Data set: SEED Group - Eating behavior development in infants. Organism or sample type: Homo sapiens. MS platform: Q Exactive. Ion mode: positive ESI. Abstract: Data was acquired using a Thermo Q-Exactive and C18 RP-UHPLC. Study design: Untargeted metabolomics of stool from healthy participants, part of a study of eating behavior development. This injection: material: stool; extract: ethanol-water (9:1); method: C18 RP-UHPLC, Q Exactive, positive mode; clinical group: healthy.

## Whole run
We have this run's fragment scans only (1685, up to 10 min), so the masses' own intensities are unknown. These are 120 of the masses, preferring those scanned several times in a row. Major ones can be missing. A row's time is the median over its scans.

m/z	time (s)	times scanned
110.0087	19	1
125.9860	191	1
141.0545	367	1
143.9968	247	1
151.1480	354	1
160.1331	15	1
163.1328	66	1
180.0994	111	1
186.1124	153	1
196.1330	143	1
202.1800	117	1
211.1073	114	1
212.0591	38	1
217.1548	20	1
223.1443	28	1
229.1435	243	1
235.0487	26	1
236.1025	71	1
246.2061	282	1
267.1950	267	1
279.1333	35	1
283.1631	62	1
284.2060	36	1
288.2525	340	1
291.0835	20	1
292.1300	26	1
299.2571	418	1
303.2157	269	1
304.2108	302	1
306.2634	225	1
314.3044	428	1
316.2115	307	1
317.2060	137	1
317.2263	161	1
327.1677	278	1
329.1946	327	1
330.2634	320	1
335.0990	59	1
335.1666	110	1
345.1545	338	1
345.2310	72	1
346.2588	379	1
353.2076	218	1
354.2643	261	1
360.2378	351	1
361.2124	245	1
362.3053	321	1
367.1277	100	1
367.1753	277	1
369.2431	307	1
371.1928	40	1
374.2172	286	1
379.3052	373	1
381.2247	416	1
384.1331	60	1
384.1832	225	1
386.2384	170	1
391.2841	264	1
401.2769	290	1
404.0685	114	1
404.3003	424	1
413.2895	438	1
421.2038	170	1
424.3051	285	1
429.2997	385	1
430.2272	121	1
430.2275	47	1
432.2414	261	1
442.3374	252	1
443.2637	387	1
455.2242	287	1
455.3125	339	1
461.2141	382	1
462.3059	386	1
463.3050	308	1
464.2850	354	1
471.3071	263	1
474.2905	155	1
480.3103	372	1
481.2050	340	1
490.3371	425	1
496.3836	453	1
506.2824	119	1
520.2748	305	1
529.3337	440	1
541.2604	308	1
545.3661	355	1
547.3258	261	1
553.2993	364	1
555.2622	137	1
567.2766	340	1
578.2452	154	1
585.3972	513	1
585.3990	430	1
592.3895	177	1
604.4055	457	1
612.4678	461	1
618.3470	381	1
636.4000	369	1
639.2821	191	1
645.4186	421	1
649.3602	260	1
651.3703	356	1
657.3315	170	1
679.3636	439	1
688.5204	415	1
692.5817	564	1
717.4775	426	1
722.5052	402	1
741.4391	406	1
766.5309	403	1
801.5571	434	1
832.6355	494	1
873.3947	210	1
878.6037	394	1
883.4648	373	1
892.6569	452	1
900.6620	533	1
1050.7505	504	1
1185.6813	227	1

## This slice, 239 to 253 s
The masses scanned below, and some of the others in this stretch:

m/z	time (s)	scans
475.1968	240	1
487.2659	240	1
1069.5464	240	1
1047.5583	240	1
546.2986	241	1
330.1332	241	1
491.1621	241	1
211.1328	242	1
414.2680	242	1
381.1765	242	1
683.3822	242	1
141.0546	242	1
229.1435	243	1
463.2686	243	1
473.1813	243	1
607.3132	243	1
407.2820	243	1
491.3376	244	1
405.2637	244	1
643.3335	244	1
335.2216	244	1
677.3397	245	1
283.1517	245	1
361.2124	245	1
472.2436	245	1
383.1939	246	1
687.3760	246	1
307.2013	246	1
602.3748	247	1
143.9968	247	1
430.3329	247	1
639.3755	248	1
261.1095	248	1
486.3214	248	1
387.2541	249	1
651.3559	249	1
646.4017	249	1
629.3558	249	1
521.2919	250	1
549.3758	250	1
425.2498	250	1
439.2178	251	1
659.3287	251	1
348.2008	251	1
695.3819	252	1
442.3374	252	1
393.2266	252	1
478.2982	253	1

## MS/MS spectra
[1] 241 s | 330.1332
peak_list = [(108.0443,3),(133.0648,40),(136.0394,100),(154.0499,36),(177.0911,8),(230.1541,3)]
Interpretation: Ion C18H20NO5+, likely [M+H]+ of C18H19NO5; structure open.
Assigned peaks:
  m/z 133.0648 C9H9O+
  m/z 136.0394 C7H6NO2+
  m/z 154.0499 C7H8NO3+
  m/z 177.0911 C11H13O2+

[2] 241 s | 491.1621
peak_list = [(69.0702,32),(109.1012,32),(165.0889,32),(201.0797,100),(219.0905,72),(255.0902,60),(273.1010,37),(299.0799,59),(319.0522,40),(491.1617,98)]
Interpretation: By mass alone: 109.1012 C8H13+, 69.0702 C5H9+.

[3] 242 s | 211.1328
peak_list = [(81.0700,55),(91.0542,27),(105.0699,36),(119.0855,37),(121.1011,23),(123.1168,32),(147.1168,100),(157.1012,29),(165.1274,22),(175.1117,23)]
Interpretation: A weak lead: FA 12:2;O2, C12H20O4, [M+H-H2O]+.
Assigned peaks:
  m/z 81.0700 C6H9+
  m/z 91.0542 C7H7+
  m/z 105.0699 C8H9+
  m/z 119.0855 C9H11+
  m/z 121.1011 C9H13+
  m/z 123.1168 C9H15+
  m/z 147.1168 C11H15+
  m/z 157.1012 C12H13+
  m/z 165.1274 C11H17O+
  m/z 175.1117 C12H15O+

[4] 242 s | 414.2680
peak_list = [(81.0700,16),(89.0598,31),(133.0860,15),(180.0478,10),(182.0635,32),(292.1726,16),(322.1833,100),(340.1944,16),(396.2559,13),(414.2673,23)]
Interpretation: By mass alone: 133.0860 C6H13O3+, 89.0598 C4H9O2+, 81.0700 C6H9+.

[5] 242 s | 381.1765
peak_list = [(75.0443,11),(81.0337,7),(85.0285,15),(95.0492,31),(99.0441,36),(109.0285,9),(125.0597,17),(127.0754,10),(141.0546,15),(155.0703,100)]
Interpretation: Ion formula C16H29O10+; adduct and structure open.
Assigned peaks:
  m/z 75.0443 C3H7O2+
  m/z 81.0337 C5H5O+
  m/z 85.0285 C4H5O2+
  m/z 95.0492 C6H7O+
  m/z 99.0441 C5H7O2+
  m/z 109.0285 C6H5O2+
  m/z 125.0597 C7H9O2+
  m/z 127.0754 C7H11O2+
  m/z 141.0546 C7H9O3+
  m/z 155.0703 C8H11O3+

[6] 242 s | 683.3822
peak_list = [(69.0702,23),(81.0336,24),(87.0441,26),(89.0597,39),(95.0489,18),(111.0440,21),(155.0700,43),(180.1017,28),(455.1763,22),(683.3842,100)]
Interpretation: Ion C30H60NaO15+, likely [M+Na]+ of C30H60O15; structure open. This ion alone may not settle the call.
Assigned peaks:
  m/z 69.0702 C5H9+
  m/z 81.0336 C5H5O+
  m/z 87.0441 C4H7O2+
  m/z 89.0597 C4H9O2+
  m/z 95.0489 C6H7O+
  m/z 111.0440 C6H7O2+
  m/z 155.0700 C8H11O3+
  m/z 683.3842 C30H60NaO15+ (precursor)

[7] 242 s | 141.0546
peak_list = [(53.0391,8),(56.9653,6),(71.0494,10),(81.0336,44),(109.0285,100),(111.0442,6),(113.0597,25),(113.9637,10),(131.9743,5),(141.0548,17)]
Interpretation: Ion formula C7H9O3+; adduct and structure open.
Assigned peaks:
  m/z 53.0391 C4H5+
  m/z 71.0494 C4H7O+
  m/z 81.0336 C5H5O+
  m/z 109.0285 C6H5O2+
  m/z 111.0442 C6H7O2+
  m/z 113.0597 C6H9O2+
  m/z 141.0548 C7H9O3+ (precursor)

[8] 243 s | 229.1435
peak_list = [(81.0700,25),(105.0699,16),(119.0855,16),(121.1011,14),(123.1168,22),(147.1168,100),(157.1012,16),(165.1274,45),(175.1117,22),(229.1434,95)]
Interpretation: Elutes with scan 3, and the two masses fit one molecule, C12H20O4, as [M+H-H2O]+ there and [M+H]+ here. C12H20O4, seen as [M+H]+: FA 12:2;O2.
Assigned peaks:
  m/z 81.0700 C6H9+
  m/z 105.0699 C8H9+
  m/z 119.0855 C9H11+
  m/z 121.1011 C9H13+
  m/z 123.1168 C9H15+
  m/z 147.1168 C11H15+
  m/z 157.1012 C12H13+
  m/z 165.1274 C11H17O+
  m/z 175.1117 C12H15O+
  m/z 229.1434 C12H21O4+ (precursor)

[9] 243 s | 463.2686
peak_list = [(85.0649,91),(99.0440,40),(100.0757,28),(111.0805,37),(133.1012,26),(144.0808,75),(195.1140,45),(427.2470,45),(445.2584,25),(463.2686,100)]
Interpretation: Ion formula probably C26H39O7+.
Assigned peaks:
  m/z 85.0649 C5H9O+
  m/z 99.0440 C5H7O2+
  m/z 111.0805 C7H11O+
  m/z 133.1012 C10H13+
  m/z 427.2470 C26H35O5+
  m/z 445.2584 C26H37O6+
  m/z 463.2686 C26H39O7+ (precursor)

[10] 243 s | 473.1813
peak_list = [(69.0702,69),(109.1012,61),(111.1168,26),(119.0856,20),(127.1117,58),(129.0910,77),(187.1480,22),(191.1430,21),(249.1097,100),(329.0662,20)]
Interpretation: Ion formula probably C20H34NaO9S+. This ion alone may not settle the call.
Assigned peaks:
  m/z 69.0702 C5H9+
  m/z 109.1012 C8H13+
  m/z 111.1168 C8H15+
  m/z 119.0856 C9H11+
  m/z 127.1117 C8H15O+
  m/z 129.0910 C7H13O2+
  m/z 187.1480 C14H19+
  m/z 191.1430 C13H19O+
  m/z 249.1097 C12H18NaO4+
  m/z 329.0662 C12H18NaO7S+

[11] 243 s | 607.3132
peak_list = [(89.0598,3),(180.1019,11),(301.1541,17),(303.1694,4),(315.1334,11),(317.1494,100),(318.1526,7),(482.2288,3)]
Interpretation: Ion C33H43N4O7+, likely [M+H]+ of C33H42N4O7; structure open.
Assigned peaks:
  m/z 180.1019 C10H14NO2+
  m/z 301.1541 C17H21N2O3+
  m/z 303.1694 C17H23N2O3+
  m/z 315.1334 C17H19N2O4+
  m/z 317.1494 C17H21N2O4+
Possible structures for C33H42N4O7 [M+H]+ (probability):
  C=CC1=C(C)C(Cc2[nH]c(Cc3[nH]c(C=C4NC(=O)C(C)C4CC)c(C)c3CCC(=O)O)c(CC(O)C(=O)O)c2C)NC1=O: 0.08
  C=CC1=C(C)C(Cc2[nH]c(Cc3[nH]c(C=C4NC(=O)C(C)C4CCO)c(C)c3CCC(=O)O)c(CCC(=O)O)c2C)NC1=O: 0.04
  C=CC1=C(C)C(Cc2[nH]c(Cc3[nH]c(C=C4NC(=O)C(C)C4C(C)O)c(C)c3CCC(=O)O)c(CCC(=O)O)c2C)NC1=O: 0.04
  CC=C1C(=O)NC(Cc2[nH]c(Cc3[nH]c(C=C4NC(=O)C(C)C4CC)c(C)c3CCC(=O)O)c(CCC(=O)O)c2C)C1=CO: 0.03
  not listed: 0.81

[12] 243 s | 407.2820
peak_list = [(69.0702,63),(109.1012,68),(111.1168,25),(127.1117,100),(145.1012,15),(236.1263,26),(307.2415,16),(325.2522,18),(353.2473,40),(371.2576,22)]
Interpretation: By mass alone: 145.1012 C11H13+, 111.1168 C8H15+, 109.1012 C8H13+, 69.0702 C5H9+.

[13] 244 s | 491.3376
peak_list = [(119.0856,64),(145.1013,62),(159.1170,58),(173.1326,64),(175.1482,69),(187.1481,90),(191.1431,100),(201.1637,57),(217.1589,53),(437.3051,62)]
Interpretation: Ion C29H47O6+, likely [M+H]+ of C29H46O6; structure open.
Assigned peaks:
  m/z 119.0856 C9H11+
  m/z 145.1013 C11H13+
  m/z 159.1170 C12H15+
  m/z 173.1326 C13H17+
  m/z 175.1482 C13H19+
  m/z 187.1481 C14H19+
  m/z 191.1431 C13H19O+
  m/z 201.1637 C15H21+
  m/z 217.1589 C15H21O+
  m/z 437.3051 C29H41O3+

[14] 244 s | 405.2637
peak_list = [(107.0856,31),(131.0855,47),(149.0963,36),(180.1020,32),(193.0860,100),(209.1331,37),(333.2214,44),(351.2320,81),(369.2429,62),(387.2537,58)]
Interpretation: Ion formula C24H37O5+; adduct and structure open.
Assigned peaks:
  m/z 107.0856 C8H11+
  m/z 131.0855 C10H11+
  m/z 149.0963 C10H13O+
  m/z 193.0860 C11H13O3+
  m/z 209.1331 C16H17+
  m/z 333.2214 C24H29O+
  m/z 351.2320 C24H31O2+
  m/z 369.2429 C24H33O3+
  m/z 387.2537 C24H35O4+

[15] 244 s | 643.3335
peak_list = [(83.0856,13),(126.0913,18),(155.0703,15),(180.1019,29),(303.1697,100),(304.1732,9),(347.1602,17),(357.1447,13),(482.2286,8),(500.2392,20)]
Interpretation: Ion C33H47N4O9+, likely [M+H]+ of C33H46N4O9; structure open.
Assigned peaks:
  m/z 83.0856 C6H11+
  m/z 126.0913 C7H12NO+
  m/z 155.0703 C8H11O3+
  m/z 180.1019 C10H14NO2+
  m/z 303.1697 C17H23N2O3+
  m/z 347.1602 C18H23N2O5+
  m/z 357.1447 C19H21N2O5+
  m/z 482.2286 C26H32N3O6+
  m/z 500.2392 C26H34N3O7+

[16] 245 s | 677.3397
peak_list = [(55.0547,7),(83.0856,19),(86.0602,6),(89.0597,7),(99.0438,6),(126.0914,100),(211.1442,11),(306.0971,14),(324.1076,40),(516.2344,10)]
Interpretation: By mass alone: 126.0914 C7H12NO+, 89.0597 C4H9O2+, 86.0602 C4H8NO+, 83.0856 C6H11+, 55.0547 C4H7+.

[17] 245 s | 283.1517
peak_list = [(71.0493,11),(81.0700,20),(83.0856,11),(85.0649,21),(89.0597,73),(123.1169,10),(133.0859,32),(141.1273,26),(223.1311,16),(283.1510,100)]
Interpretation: Ion formula probably C13H24NaO5+.
Assigned peaks:
  m/z 71.0493 C4H7O+
  m/z 81.0700 C6H9+
  m/z 83.0856 C6H11+
  m/z 85.0649 C5H9O+
  m/z 89.0597 C4H9O2+
  m/z 123.1169 C9H15+
  m/z 133.0859 C6H13O3+
  m/z 141.1273 C9H17O+
  m/z 223.1311 C11H20NaO3+
  m/z 283.1510 C13H24NaO5+ (precursor)

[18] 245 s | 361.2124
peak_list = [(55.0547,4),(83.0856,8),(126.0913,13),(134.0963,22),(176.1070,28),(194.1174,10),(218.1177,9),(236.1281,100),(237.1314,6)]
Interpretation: Ion formula probably C20H29N2O4+. This ion alone may not settle the call.
Assigned peaks:
  m/z 55.0547 C4H7+
  m/z 83.0856 C6H11+
  m/z 126.0913 C7H12NO+
  m/z 134.0963 C9H12N+
  m/z 176.1070 C11H14NO+
  m/z 194.1174 C11H16NO2+
  m/z 218.1177 C13H16NO2+
  m/z 236.1281 C13H18NO3+

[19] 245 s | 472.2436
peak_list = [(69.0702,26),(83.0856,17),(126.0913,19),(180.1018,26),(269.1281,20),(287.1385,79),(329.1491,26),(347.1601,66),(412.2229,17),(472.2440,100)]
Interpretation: Ion C25H34N3O6+, likely [M+H]+ of C25H33N3O6; structure open.
Assigned peaks:
  m/z 69.0702 C5H9+
  m/z 83.0856 C6H11+
  m/z 126.0913 C7H12NO+
  m/z 180.1018 C10H14NO2+
  m/z 269.1281 C16H17N2O2+
  m/z 287.1385 C16H19N2O3+
  m/z 329.1491 C18H21N2O4+
  m/z 347.1601 C18H23N2O5+
  m/z 412.2229 C23H30N3O4+
  m/z 472.2440 C25H34N3O6+ (precursor)

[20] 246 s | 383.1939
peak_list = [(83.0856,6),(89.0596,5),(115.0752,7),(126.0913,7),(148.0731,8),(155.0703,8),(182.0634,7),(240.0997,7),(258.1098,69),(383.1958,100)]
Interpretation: Ion C20H28N2NaO4+, likely [M+Na]+ of C20H28N2O4; structure open.
Assigned peaks:
  m/z 83.0856 C6H11+
  m/z 115.0752 C6H11O2+
  m/z 126.0913 C7H12NO+
  m/z 148.0731 C7H11NNaO+
  m/z 155.0703 C8H11O3+
  m/z 240.0997 C13H15NNaO2+
  m/z 258.1098 C13H17NNaO3+
  m/z 383.1958 C20H28N2NaO4+ (precursor)

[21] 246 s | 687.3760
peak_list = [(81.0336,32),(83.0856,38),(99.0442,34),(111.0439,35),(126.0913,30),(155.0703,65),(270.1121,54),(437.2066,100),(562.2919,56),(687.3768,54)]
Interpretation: By mass alone: 99.0442 C5H7O2+, 83.0856 C6H11+, 81.0336 C5H5O+.

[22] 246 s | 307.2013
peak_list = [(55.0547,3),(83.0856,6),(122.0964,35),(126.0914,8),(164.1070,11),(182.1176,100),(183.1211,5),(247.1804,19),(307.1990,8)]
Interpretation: Ion formula probably C17H27N2O3+.
Assigned peaks:
  m/z 83.0856 C6H11+
  m/z 122.0964 C8H12N+
  m/z 126.0914 C7H12NO+
  m/z 164.1070 C10H14NO+
  m/z 182.1176 C10H16NO2+
  m/z 247.1804 C15H23N2O+
  m/z 307.1990 C17H27N2O3+ (precursor)

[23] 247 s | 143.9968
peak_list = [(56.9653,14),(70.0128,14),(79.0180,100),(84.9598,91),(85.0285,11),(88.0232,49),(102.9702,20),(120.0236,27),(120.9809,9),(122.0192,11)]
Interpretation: Likely inorganic or metal-containing ion. A better scan would help confirm this.

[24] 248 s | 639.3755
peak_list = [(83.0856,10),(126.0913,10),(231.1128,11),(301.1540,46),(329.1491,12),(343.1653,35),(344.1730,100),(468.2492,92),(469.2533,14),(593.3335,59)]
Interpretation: Ion formula probably C35H51N4O7+.
Assigned peaks:
  m/z 83.0856 C6H11+
  m/z 126.0913 C7H12NO+
  m/z 231.1128 C13H15N2O2+
  m/z 301.1540 C17H21N2O3+
  m/z 329.1491 C18H21N2O4+
  m/z 343.1653 C19H23N2O4+
  m/z 344.1730 C19H24N2O4+•
  m/z 468.2492 C26H34N3O5+
  m/z 593.3335 C33H45N4O6+

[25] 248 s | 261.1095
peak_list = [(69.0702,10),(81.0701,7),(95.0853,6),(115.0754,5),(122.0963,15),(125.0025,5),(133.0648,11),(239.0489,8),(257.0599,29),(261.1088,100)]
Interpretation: Ion formula probably C13H18NaO4+. This spectrum alone may not be enough to confirm it.

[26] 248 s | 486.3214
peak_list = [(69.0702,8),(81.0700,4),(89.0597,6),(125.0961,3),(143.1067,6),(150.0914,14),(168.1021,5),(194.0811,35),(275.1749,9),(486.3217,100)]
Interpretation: Ion formula probably C29H44NO5+.
Assigned peaks:
  m/z 69.0702 C5H9+
  m/z 81.0700 C6H9+
  m/z 125.0961 C8H13O+
  m/z 143.1067 C8H15O2+
  m/z 150.0914 C9H12NO+
  m/z 168.1021 C9H14NO2+
  m/z 194.0811 C10H12NO3+
  m/z 486.3217 C29H44NO5+ (precursor)

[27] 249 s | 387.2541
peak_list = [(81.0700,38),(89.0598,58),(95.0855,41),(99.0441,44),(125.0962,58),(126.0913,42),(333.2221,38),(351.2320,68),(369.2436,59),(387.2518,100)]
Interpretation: Precursor loses H2O to 369.2436, 2 H2O to 351.2320, 3 H2O to 333.2221. By mass alone: 125.0962 C8H13O+, 99.0441 C5H7O2+, 95.0855 C7H11+, 89.0598 C4H9O2+, 81.0700 C6H9+.

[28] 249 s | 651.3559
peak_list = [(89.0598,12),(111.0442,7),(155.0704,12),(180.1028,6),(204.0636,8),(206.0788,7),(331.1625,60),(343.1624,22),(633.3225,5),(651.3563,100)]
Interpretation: Ion formula probably C29H56NaO14+. This ion alone may not settle the call.

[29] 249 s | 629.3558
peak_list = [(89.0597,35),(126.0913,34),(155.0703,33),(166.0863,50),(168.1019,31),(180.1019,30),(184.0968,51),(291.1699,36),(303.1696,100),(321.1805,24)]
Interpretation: Ion formula probably C33H49N4O8+.
Assigned peaks:
  m/z 126.0913 C7H12NO+
  m/z 155.0703 C8H11O3+
  m/z 166.0863 C9H12NO2+
  m/z 168.1019 C9H14NO2+
  m/z 180.1019 C10H14NO2+
  m/z 184.0968 C9H14NO3+
  m/z 291.1699 C16H23N2O3+
  m/z 303.1696 C17H23N2O3+
  m/z 321.1805 C17H25N2O4+

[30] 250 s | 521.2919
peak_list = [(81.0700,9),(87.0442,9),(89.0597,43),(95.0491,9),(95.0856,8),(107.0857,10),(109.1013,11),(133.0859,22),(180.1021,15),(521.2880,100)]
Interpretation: By mass alone: 109.1013 C8H13+, 107.0857 C8H11+, 95.0856 C7H11+, 89.0597 C4H9O2+, 87.0442 C4H7O2+, 81.0700 C6H9+.

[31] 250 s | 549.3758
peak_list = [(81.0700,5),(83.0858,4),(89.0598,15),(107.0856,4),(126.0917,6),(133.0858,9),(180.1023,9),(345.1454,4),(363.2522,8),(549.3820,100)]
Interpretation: By mass alone: 126.0917 C7H12NO+, 107.0856 C8H11+, 89.0598 C4H9O2+, 83.0858 C6H11+, 81.0700 C6H9+.

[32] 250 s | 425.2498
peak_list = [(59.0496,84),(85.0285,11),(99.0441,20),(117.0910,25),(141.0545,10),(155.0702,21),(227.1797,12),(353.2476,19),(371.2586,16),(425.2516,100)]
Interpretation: By mass alone: 85.0285 C4H5O2+, 59.0496 C3H7O+.

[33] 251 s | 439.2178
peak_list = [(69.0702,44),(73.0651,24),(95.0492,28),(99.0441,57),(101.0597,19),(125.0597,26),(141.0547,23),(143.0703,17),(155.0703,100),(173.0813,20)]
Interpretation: Ion C19H35O11+, likely [M+H]+ of C19H34O11; structure open.
Assigned peaks:
  m/z 69.0702 C5H9+
  m/z 73.0651 C4H9O+
  m/z 95.0492 C6H7O+
  m/z 99.0441 C5H7O2+
  m/z 101.0597 C5H9O2+
  m/z 125.0597 C7H9O2+
  m/z 141.0547 C7H9O3+
  m/z 143.0703 C7H11O3+
  m/z 155.0703 C8H11O3+
  m/z 173.0813 C8H13O4+

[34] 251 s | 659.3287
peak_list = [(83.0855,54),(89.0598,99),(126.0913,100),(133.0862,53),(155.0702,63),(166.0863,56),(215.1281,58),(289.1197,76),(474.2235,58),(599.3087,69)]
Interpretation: Precursor loses C2H4O2 to 599.3087. By mass alone: 133.0862 C6H13O3+, 89.0598 C4H9O2+, 83.0855 C6H11+.

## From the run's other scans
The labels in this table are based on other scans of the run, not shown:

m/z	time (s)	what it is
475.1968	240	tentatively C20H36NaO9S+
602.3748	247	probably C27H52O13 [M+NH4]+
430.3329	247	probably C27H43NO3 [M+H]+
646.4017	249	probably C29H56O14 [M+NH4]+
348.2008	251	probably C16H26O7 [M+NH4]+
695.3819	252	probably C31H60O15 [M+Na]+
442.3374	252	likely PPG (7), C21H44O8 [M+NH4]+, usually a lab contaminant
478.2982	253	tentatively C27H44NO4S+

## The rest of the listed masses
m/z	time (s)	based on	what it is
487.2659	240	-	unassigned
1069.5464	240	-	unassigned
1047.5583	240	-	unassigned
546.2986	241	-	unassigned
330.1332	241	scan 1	probably C18H19NO5 [M+H]+
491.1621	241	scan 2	unassigned
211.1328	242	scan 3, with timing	probably [M+H-H2O]+ of the molecule that gives 229.1435 (putatively FA 12:2;O2)
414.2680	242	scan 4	unassigned
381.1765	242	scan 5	C16H29O10+
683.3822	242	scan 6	probably C30H60O15 [M+Na]+
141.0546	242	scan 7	C7H9O3+
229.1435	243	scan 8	putatively FA 12:2;O2, C12H20O4 [M+H]+
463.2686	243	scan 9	tentatively C26H39O7+
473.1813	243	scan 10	tentatively C20H34NaO9S+
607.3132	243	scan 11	probably C33H42N4O7 [M+H]+
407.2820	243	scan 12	unassigned
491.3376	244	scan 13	probably C29H46O6 [M+H]+
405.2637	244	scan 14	C24H37O5+
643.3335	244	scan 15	probably C33H46N4O9 [M+H]+
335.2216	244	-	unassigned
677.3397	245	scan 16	unassigned
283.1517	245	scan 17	tentatively C13H24NaO5+
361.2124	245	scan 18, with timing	probably [M+H]+ of the molecule that gives 383.1939 (C20H28N2O4)
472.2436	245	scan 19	probably C25H33N3O6 [M+H]+
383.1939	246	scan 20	probably C20H28N2O4 [M+Na]+
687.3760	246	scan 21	unassigned
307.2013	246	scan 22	tentatively C17H27N2O3+
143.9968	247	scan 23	probably an inorganic or metal-containing ion
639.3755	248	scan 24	tentatively C35H51N4O7+
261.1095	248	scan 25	tentatively C13H18NaO4+
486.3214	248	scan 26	tentatively C29H44NO5+
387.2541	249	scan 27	unassigned
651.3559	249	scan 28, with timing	probably [M+Na]+ of the molecule that gives 646.4017 (C29H56O14)
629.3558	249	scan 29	tentatively C33H49N4O8+
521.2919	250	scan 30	unassigned
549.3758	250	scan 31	unassigned
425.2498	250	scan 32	unassigned
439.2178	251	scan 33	probably C19H34O11 [M+H]+
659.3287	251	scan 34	unassigned
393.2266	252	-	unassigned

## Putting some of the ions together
- At 243 s, 2 masses probably come from one molecule, putatively FA 12:2;O2 (C12H20O4): 229.1435 [M+H]+ and 211.1328 [M+H-H2O]+.
- At 246 s, 2 masses probably come from one molecule, C20H28N2O4: 383.1939 [M+Na]+ and 361.2124 [M+H]+.
- At 249 s, 2 masses probably come from one molecule, C29H56O14: 646.4017 [M+NH4]+ and 651.3559 [M+Na]+.